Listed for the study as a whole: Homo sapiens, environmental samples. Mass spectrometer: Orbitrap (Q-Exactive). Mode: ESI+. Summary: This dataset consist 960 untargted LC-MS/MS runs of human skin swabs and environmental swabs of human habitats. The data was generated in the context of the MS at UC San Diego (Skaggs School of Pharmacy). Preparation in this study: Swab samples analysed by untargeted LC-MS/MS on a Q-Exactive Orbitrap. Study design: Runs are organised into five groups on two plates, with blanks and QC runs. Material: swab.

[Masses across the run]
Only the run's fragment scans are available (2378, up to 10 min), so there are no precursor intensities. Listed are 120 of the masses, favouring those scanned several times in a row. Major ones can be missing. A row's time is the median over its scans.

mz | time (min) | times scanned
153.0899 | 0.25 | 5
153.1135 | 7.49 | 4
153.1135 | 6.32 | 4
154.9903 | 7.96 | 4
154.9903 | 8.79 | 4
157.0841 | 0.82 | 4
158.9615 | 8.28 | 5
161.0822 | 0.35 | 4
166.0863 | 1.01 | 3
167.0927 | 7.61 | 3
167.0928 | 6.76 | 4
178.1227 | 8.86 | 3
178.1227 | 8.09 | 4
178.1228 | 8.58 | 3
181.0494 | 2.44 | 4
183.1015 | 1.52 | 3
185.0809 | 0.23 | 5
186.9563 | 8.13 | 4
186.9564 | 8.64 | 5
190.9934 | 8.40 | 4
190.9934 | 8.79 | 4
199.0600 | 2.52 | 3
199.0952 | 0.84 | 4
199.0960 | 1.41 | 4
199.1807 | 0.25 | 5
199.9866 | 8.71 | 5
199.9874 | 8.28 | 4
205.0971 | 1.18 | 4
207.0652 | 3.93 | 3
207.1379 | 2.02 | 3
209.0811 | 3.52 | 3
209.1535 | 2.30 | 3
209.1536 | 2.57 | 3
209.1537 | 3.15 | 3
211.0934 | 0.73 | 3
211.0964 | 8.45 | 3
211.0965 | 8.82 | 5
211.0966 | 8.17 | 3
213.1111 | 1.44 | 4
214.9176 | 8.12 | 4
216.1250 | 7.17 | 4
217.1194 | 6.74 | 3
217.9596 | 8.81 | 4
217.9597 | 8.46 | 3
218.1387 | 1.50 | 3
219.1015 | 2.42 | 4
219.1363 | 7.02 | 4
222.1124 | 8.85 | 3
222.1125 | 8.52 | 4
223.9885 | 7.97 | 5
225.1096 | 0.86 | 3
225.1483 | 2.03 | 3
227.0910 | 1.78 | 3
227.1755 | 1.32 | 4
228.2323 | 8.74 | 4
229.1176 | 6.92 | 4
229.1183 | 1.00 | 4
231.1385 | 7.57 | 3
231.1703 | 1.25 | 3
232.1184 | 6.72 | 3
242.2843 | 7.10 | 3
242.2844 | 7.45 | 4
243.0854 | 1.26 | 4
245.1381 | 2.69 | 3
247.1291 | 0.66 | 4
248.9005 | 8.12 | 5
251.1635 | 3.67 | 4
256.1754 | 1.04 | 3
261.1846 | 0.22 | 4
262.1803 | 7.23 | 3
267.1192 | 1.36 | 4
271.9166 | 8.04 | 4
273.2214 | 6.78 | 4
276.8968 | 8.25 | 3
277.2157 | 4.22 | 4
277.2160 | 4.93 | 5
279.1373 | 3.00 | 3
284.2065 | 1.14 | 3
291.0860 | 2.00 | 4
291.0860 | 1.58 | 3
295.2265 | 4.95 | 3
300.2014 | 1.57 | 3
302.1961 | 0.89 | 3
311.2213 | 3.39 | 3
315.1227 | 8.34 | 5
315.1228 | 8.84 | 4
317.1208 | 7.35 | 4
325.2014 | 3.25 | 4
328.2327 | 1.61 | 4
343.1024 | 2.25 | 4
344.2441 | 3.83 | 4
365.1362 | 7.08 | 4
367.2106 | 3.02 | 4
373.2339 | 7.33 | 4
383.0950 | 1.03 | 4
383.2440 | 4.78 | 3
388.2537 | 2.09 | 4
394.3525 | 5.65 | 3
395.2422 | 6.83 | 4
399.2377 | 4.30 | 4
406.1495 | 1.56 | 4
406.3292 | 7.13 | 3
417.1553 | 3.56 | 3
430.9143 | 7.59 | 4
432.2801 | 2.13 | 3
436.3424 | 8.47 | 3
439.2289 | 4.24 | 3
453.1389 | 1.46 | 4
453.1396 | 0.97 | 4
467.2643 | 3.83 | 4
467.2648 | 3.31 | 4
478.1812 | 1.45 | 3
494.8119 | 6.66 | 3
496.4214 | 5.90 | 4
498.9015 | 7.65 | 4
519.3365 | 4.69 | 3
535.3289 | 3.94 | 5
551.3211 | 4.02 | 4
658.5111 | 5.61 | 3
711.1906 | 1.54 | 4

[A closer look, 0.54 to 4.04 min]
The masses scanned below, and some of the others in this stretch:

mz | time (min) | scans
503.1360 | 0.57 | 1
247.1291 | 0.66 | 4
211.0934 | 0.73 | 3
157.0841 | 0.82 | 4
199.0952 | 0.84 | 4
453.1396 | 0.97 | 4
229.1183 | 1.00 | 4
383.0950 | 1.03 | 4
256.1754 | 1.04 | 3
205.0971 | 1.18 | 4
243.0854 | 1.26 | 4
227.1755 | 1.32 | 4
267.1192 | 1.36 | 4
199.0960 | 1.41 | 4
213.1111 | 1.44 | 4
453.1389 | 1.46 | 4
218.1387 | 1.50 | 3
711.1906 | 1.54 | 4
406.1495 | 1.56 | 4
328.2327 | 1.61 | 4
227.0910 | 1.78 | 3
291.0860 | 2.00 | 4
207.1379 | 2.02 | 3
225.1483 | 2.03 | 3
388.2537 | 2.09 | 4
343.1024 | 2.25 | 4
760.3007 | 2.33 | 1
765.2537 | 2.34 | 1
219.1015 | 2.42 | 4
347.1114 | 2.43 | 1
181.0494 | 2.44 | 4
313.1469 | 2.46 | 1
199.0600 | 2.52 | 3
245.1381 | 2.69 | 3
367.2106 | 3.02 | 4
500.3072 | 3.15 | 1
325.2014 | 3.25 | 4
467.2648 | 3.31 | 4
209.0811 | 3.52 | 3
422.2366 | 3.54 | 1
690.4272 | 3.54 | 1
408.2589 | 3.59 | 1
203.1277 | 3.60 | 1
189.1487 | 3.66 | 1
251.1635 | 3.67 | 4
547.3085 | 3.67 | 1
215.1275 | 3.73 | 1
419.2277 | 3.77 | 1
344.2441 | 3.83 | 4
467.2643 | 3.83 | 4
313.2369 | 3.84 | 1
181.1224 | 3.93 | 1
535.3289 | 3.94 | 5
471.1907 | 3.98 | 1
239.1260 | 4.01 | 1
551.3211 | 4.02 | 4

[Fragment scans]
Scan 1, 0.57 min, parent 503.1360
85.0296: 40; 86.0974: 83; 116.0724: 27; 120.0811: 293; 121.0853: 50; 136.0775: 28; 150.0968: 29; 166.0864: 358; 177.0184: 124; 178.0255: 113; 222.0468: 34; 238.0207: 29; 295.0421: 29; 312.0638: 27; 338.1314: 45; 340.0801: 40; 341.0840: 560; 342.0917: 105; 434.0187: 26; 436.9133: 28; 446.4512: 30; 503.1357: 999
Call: Precursor loses C6H10O5 to 341.0840. Small ions: 120.0811 C8H10N+.

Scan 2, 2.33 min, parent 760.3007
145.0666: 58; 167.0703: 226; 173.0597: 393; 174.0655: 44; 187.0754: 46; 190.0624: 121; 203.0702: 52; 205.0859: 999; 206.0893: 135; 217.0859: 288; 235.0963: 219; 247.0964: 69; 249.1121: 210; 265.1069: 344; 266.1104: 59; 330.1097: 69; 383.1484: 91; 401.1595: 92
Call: Putatively Eleutheroside E (C34H46O18, [M+NH4]+): COc1cc(C2OCC3C(c4cc(OC)c(OC5OC(CO)C(O)C(O)C5O)c(OC)c4)OCC23)cc(OC)c1OC1OC(CO)C(O)C(O)C1O Isomers are not excluded.
Annotated peaks:
- 167.0703: C9H11O3+
- 173.0597: C11H9O2+
- 187.0754: C12H11O2+
- 190.0624: C11H10O3+•
- 203.0702: C12H11O3+
- 205.0859: C12H13O3+
- 217.0859: C13H13O3+
- 235.0963: C13H15O4+
- 247.0964: C14H15O4+
- 265.1069: C14H17O5+
- 383.1484: C22H23O6+
- 401.1595: C22H25O7+

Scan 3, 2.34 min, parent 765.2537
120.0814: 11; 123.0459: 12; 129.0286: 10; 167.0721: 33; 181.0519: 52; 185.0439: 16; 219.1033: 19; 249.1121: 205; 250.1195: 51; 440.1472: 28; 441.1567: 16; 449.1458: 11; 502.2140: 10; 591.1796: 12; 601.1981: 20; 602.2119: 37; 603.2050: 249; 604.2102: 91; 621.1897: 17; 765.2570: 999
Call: Comes out with scan 2, and together they fit one molecule, C34H46O18, as [M+NH4]+ there and [M+Na]+ here. [M+Na]+ of C34H46O18; probably Eleutheroside E, COc1cc(C2OCC3C(c4cc(OC)c(OC5OC(CO)C(O)C(O)C5O)c(OC)c4)OCC23)cc(OC)c1OC1OC(CO)C(O)C(O)C1O or a near isomer. (p = 0.76).
Annotated peaks:
- 185.0439: C8H9O5+
- 249.1121: C14H17O4+
- 250.1195: C14H18O4+•
- 440.1472: C24H24O8+•
- 449.1458: C22H25O10+
- 603.2050: C28H36NaO13+
- 765.2570: C34H46NaO18+ (precursor)

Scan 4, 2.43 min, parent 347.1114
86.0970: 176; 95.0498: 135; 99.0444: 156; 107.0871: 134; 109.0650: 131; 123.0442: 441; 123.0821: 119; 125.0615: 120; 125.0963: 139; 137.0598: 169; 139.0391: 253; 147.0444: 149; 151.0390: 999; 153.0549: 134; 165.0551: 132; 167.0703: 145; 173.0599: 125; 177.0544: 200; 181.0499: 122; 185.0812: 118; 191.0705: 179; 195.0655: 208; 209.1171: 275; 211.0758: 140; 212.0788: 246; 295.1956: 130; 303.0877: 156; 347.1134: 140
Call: Candidate ion formulas, none certain: C17H16N4NaO3+, score 0.09. Small ions: 153.0549 C8H9O3+, 139.0391 C7H7O3+, 123.0442 C7H7O2+, 109.0650 C7H9O+, 99.0444 C5H7O2+, 95.0498 C6H7O+, 86.0970 C5H12N+.

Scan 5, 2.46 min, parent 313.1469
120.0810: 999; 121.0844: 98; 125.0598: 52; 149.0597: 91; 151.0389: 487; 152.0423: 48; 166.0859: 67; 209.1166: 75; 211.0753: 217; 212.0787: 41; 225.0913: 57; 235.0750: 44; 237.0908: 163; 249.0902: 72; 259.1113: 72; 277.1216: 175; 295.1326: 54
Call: Small ions: 125.0598 C7H9O2+, 120.0810 C8H10N+.

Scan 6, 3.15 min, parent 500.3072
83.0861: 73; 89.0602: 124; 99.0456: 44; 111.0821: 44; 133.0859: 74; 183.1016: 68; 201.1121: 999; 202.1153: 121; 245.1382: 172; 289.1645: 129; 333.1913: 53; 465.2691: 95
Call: Likely formula C22H42O11 ([M+NH4]+, ion C22H46NO11+). A better scan would help confirm this. (p = 0.88).
Annotated peaks:
- 83.0861: C6H11+
- 89.0602: C4H9O2+
- 133.0859: C6H13O3+
- 183.1016: C10H15O3+
- 201.1121: C10H17O4+
- 245.1382: C12H21O5+
- 465.2691: C22H41O10+

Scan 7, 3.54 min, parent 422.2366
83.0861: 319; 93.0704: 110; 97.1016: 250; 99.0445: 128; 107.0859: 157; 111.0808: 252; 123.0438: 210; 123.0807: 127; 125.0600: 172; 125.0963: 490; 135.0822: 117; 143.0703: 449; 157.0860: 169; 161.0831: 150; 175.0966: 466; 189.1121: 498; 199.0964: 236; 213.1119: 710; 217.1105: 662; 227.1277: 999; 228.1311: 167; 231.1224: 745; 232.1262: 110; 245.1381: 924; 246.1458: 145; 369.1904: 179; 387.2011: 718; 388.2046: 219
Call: Ion formula C19H36NO9+; adduct and structure open. (p = 1.00).
Annotated peaks:
- 83.0861: C6H11+
- 93.0704: C7H9+
- 97.1016: C7H13+
- 99.0445: C5H7O2+
- 107.0859: C8H11+
- 111.0808: C7H11O+
- 123.0438: C7H7O2+
- 125.0600: C7H9O2+
- 143.0703: C7H11O3+
- 157.0860: C8H13O3+
- 161.0831: C10H11NO+•
- 175.0966: C8H15O4+
- 189.1121: C9H17O4+
- 199.0964: C10H15O4+
- 213.1119: C11H17O4+
- 217.1105: C13H15NO2+•
- 227.1277: C12H19O4+
- 231.1224: C11H19O5+
- 245.1381: C12H21O5+
- 369.1904: C19H29O7+
- 387.2011: C19H31O8+

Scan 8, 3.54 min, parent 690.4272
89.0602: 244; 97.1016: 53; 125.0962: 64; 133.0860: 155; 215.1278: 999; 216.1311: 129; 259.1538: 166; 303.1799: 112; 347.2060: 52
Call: Likely formula C31H60O15 ([M+NH4]+, ion C31H64NO15+). (p = 0.97).
Annotated peaks:
- 89.0602: C4H9O2+
- 97.1016: C7H13+
- 133.0860: C6H13O3+
- 215.1278: C11H19O4+
- 259.1538: C13H23O5+
- 303.1799: C15H27O6+
- 347.2060: C17H31O7+
Structure candidates for C31H60O15 [M+NH4]+, most likely first:
- 20% O=C(O)CCCCCCCC(=O)OCCOCCOCCOCCOCCOCCOCCOCCOCCOCCOCCO (in silico)
- 80% not listed

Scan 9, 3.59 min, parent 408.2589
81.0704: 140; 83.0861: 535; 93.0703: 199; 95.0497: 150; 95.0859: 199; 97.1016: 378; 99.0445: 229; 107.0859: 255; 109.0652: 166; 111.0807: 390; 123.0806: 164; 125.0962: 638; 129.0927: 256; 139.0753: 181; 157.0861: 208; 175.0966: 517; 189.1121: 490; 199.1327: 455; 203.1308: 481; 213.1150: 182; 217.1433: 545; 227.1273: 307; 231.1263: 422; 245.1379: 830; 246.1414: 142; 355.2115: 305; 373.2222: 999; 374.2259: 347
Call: Ion formula C19H38NO8+; adduct and structure open. (p = 0.99).
Annotated peaks:
- 81.0704: C6H9+
- 83.0861: C6H11+
- 93.0703: C7H9+
- 95.0497: C6H7O+
- 95.0859: C7H11+
- 97.1016: C7H13+
- 99.0445: C5H7O2+
- 107.0859: C8H11+
- 109.0652: C7H9O+
- 111.0807: C7H11O+
- 139.0753: C8H11O2+
- 157.0861: C8H13O3+
- 175.0966: C8H15O4+
- 189.1121: C9H17O4+
- 199.1327: C11H19O3+
- 203.1308: C13H17NO+•
- 213.1150: C14H15NO+•
- 217.1433: C11H21O4+
- 245.1379: C12H21O5+
- 355.2115: C19H31O6+
- 373.2222: C19H33O7+

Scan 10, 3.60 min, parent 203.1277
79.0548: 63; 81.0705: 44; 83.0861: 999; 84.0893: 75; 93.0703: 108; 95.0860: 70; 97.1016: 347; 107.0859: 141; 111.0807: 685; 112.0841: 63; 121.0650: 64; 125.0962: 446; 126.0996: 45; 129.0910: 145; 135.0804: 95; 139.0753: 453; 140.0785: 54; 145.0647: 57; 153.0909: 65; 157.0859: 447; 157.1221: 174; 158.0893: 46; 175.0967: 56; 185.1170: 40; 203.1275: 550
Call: Ion formula C10H19O4+; adduct and structure open. (p = 1.00).
Annotated peaks:
- 79.0548: C6H7+
- 81.0705: C6H9+
- 83.0861: C6H11+
- 93.0703: C7H9+
- 95.0860: C7H11+
- 97.1016: C7H13+
- 107.0859: C8H11+
- 111.0807: C7H11O+
- 121.0650: C8H9O+
- 129.0910: C7H13O2+
- 135.0804: C9H11O+
- 139.0753: C8H11O2+
- 153.0909: C9H13O2+
- 157.0859: C8H13O3+
- 157.1221: C9H17O2+
- 175.0967: C8H15O4+
- 185.1170: C10H17O3+
- 203.1275: C10H19O4+ (precursor)

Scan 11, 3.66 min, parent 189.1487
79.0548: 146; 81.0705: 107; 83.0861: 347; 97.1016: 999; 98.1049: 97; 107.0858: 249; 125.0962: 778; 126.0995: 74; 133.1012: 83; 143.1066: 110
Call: Likely formula C10H20O3 ([M+H]+, ion C10H21O3+). (p = 0.99).
Annotated peaks:
- 79.0548: C6H7+
- 81.0705: C6H9+
- 83.0861: C6H11+
- 97.1016: C7H13+
- 107.0858: C8H11+
- 143.1066: C8H15O2+

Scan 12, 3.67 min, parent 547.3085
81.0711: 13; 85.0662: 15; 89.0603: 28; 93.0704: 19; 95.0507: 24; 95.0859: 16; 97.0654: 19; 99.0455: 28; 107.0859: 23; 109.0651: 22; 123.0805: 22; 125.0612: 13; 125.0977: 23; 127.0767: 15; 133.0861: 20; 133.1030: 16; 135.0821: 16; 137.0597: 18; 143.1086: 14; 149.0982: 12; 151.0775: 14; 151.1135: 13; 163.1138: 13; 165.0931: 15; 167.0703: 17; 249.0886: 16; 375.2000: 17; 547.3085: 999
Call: Best ion formula, uncertain: C25H48NaO11+. This ion alone may not settle the call.

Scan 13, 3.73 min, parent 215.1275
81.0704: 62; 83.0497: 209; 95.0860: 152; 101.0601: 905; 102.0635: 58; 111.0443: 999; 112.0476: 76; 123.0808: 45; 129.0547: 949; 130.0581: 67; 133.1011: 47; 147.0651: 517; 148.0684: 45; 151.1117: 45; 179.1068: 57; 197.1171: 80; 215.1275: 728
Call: Ion formula C11H19O4+; adduct and structure open. (p = 1.00).
Annotated peaks:
- 81.0704: C6H9+
- 83.0497: C5H7O+
- 95.0860: C7H11+
- 101.0601: C5H9O2+
- 111.0443: C6H7O2+
- 129.0547: C6H9O3+
- 133.1011: C10H13+
- 147.0651: C6H11O4+
- 151.1117: C10H15O+
- 179.1068: C11H15O2+
- 197.1171: C11H17O3+
- 215.1275: C11H19O4+ (precursor)

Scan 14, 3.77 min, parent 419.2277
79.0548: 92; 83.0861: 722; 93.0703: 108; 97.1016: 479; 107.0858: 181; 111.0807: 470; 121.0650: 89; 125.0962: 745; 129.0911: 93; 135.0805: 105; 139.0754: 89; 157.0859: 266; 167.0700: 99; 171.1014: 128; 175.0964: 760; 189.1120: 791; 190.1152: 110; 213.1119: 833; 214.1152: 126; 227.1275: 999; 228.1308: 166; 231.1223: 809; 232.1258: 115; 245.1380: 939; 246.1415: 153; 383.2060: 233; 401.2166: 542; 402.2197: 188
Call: Ion formula C20H35O9+; adduct and structure open. (p = 0.91).
Annotated peaks:
- 79.0548: C6H7+
- 83.0861: C6H11+
- 93.0703: C7H9+
- 97.1016: C7H13+
- 107.0858: C8H11+
- 111.0807: C7H11O+
- 121.0650: C8H9O+
- 129.0911: C7H13O2+
- 135.0805: C9H11O+
- 139.0754: C8H11O2+
- 157.0859: C8H13O3+
- 167.0700: C9H11O3+
- 171.1014: C9H15O3+
- 175.0964: C8H15O4+
- 189.1120: C9H17O4+
- 213.1119: C11H17O4+
- 227.1275: C12H19O4+
- 231.1223: C11H19O5+
- 245.1380: C12H21O5+
- 383.2060: C20H31O7+
- 401.2166: C20H33O8+

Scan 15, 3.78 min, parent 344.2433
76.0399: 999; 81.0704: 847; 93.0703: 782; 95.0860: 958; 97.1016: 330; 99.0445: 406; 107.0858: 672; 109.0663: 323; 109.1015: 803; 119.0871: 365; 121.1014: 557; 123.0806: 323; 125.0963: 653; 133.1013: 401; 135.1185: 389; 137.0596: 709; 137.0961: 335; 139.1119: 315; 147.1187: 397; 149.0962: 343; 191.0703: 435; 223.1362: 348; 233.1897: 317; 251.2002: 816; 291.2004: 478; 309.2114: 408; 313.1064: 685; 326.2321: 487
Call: Likely formula C18H33NO5 ([M+H]+, ion C18H34NO5+). (p = 0.93). Likely class: Carboxylic acids and derivatives.
Annotated peaks:
- 76.0399: C2H6NO2+
- 81.0704: C6H9+
- 93.0703: C7H9+
- 95.0860: C7H11+
- 97.1016: C7H13+
- 99.0445: C5H7O2+
- 107.0858: C8H11+
- 109.1015: C8H13+
- 121.1014: C9H13+
- 133.1013: C10H13+
- 137.0596: C8H9O2+
- 137.0961: C9H13O+
- 139.1119: C9H15O+
- 149.0962: C10H13O+
- 233.1897: C16H25O+
- 251.2002: C16H27O2+
- 326.2321: C18H32NO4+
Structure candidates for C18H33NO5 [M+H]+, most likely first:
- 9% O=C(O)CNC(=O)CCCCCCCCC(=O)CCCCCCO (in silico)
- 3% 16-(carboxymethylamino)-16-oxohexadecanoic acid, O=C(O)CCCCCCCCCCCCCCC(=O)NCC(=O)O (in silico)
- 88% not listed

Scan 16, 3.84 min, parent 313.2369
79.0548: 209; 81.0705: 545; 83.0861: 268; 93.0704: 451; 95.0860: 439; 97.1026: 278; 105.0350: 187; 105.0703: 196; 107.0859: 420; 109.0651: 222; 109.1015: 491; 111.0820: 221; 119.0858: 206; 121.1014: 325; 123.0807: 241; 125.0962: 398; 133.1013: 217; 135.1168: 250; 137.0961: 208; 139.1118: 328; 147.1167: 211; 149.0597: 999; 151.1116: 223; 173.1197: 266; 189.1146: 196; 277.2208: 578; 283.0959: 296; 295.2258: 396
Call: Ion formula C18H33O4+; adduct and structure open. (p = 1.00).
Annotated peaks:
- 79.0548: C6H7+
- 81.0705: C6H9+
- 83.0861: C6H11+
- 93.0704: C7H9+
- 95.0860: C7H11+
- 105.0703: C8H9+
- 107.0859: C8H11+
- 109.0651: C7H9O+
- 109.1015: C8H13+
- 119.0858: C9H11+
- 121.1014: C9H13+
- 133.1013: C10H13+
- 135.1168: C10H15+
- 137.0961: C9H13O+
- 139.1118: C9H15O+
- 147.1167: C11H15+
- 149.0597: C9H9O2+
- 151.1116: C10H15O+
- 295.2258: C18H31O3+

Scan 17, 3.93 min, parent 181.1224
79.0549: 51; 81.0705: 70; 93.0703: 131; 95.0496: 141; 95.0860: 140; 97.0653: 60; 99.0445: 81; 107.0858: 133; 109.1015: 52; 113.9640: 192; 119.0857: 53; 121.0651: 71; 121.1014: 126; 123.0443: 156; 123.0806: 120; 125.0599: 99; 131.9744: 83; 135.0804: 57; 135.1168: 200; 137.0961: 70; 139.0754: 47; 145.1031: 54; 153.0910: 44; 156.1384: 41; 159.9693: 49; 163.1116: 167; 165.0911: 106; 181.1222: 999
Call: Ion formula C11H17O2+; adduct and structure open. (p = 1.00).
Annotated peaks:
- 79.0549: C6H7+
- 81.0705: C6H9+
- 93.0703: C7H9+
- 95.0496: C6H7O+
- 95.0860: C7H11+
- 97.0653: C6H9O+
- 99.0445: C5H7O2+
- 107.0858: C8H11+
- 109.1015: C8H13+
- 119.0857: C9H11+
- 121.0651: C8H9O+
- 121.1014: C9H13+
- 123.0443: C7H7O2+
- 125.0599: C7H9O2+
- 135.0804: C9H11O+
- 135.1168: C10H15+
- 137.0961: C9H13O+
- 139.0754: C8H11O2+
- 153.0910: C9H13O2+
- 163.1116: C11H15O+
- 165.0911: C10H13O2+
- 181.1222: C11H17O2+ (precursor)

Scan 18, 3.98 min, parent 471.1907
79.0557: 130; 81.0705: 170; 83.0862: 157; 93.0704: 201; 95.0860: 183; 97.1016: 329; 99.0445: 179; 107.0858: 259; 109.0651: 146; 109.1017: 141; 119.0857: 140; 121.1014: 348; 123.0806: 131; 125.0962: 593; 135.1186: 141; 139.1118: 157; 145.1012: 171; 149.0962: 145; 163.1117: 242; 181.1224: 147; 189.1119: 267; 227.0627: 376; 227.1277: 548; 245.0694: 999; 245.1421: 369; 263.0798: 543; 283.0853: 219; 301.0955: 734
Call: Candidate ion formulas, none certain: C28H27N2O5+, score 0.24; C20H31N4O7S+, score 0.10. Small ions: 149.0962 C10H13O+, 145.1012 C11H13+, 121.1014 C9H13+, 119.0857 C9H11+, 109.1017 C8H13+, 109.0651 C7H9O+, 107.0858 C8H11+, 99.0445 C5H7O2+, 97.1016 C7H13+, 95.0860 C7H11+, 93.0704 C7H9+, 83.0862 C6H11+, 81.0705 C6H9+.

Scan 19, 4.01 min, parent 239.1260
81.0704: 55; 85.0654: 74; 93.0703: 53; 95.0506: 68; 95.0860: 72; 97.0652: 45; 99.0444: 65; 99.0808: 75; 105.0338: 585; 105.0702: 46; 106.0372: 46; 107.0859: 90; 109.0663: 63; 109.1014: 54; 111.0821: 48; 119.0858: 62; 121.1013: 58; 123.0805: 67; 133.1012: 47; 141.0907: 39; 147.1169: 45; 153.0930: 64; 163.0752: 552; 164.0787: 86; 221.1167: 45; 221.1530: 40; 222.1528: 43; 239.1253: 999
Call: Likely formula C11H20O4 ([M+Na]+, ion C11H20NaO4+). This ion alone may not settle the call. (p = 0.92).
Annotated peaks:
- 81.0704: C6H9+
- 85.0654: C5H9O+
- 93.0703: C7H9+
- 95.0860: C7H11+
- 97.0652: C6H9O+
- 99.0444: C5H7O2+
- 99.0808: C6H11O+
- 105.0338: C7H5O+
- 105.0702: C8H9+
- 107.0859: C8H11+
- 109.1014: C8H13+
- 119.0858: C9H11+
- 121.1013: C9H13+
- 133.1012: C10H13+
- 141.0907: C8H13O2+
- 147.1169: C11H15+
- 239.1253: C11H20NaO4+ (precursor)

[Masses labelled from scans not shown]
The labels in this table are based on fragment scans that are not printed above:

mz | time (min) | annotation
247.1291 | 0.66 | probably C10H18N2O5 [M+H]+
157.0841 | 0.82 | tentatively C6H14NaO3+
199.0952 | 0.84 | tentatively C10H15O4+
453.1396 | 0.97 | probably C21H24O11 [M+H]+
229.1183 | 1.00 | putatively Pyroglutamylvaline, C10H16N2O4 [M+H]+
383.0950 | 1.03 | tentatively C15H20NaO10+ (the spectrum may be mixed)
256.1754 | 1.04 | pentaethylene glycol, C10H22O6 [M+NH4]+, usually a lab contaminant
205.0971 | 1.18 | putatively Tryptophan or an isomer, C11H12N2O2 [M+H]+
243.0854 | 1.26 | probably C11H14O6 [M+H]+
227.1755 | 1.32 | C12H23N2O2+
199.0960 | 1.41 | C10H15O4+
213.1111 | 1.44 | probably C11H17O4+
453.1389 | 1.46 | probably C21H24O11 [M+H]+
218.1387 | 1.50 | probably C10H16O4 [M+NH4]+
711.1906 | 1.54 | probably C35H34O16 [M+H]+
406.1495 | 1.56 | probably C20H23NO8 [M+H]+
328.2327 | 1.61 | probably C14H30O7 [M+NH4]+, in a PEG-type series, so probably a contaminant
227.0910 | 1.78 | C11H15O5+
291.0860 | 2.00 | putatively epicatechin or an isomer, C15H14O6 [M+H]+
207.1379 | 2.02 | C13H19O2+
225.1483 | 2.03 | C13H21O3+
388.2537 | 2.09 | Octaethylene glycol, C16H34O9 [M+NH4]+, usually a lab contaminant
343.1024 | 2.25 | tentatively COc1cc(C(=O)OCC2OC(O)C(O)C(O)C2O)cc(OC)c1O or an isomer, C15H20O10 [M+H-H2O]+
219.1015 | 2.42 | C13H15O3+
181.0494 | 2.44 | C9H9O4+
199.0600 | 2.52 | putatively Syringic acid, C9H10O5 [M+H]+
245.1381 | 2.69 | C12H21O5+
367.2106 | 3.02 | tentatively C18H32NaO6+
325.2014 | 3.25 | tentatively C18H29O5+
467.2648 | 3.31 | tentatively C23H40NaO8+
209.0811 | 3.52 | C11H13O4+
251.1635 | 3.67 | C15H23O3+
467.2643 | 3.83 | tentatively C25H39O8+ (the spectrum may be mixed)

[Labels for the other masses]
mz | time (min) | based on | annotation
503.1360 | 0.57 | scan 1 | unlabelled
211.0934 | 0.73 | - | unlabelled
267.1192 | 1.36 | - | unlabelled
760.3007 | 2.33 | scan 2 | putatively Eleutheroside E or an isomer, C34H46O18 [M+NH4]+
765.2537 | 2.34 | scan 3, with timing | probably [M+Na]+ of the molecule that gives 760.3007 (putatively Eleutheroside E or an isomer)
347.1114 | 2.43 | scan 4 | unlabelled
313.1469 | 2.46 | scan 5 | unlabelled
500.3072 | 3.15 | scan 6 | probably C22H42O11 [M+NH4]+
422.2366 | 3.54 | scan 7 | C19H36NO9+
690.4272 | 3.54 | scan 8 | probably C31H60O15 [M+NH4]+, in a PEG-type series, so probably a contaminant
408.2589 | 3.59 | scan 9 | C19H38NO8+
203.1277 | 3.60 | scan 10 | C10H19O4+
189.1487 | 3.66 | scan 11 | probably C10H20O3 [M+H]+
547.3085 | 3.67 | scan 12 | tentatively C25H48NaO11+
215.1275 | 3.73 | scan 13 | C11H19O4+
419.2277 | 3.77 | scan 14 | C20H35O9+
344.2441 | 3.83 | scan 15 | probably C18H33NO5 [M+H]+
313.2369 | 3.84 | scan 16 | C18H33O4+
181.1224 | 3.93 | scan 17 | C11H17O2+
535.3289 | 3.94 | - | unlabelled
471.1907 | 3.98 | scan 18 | unlabelled
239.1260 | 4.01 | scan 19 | probably C11H20O4 [M+Na]+
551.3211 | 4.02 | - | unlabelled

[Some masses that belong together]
- At 2.33 min, 2 masses probably come from one molecule, putatively Eleutheroside E or an isomer (C34H46O18): 760.3007 [M+NH4]+ and 765.2537 [M+Na]+.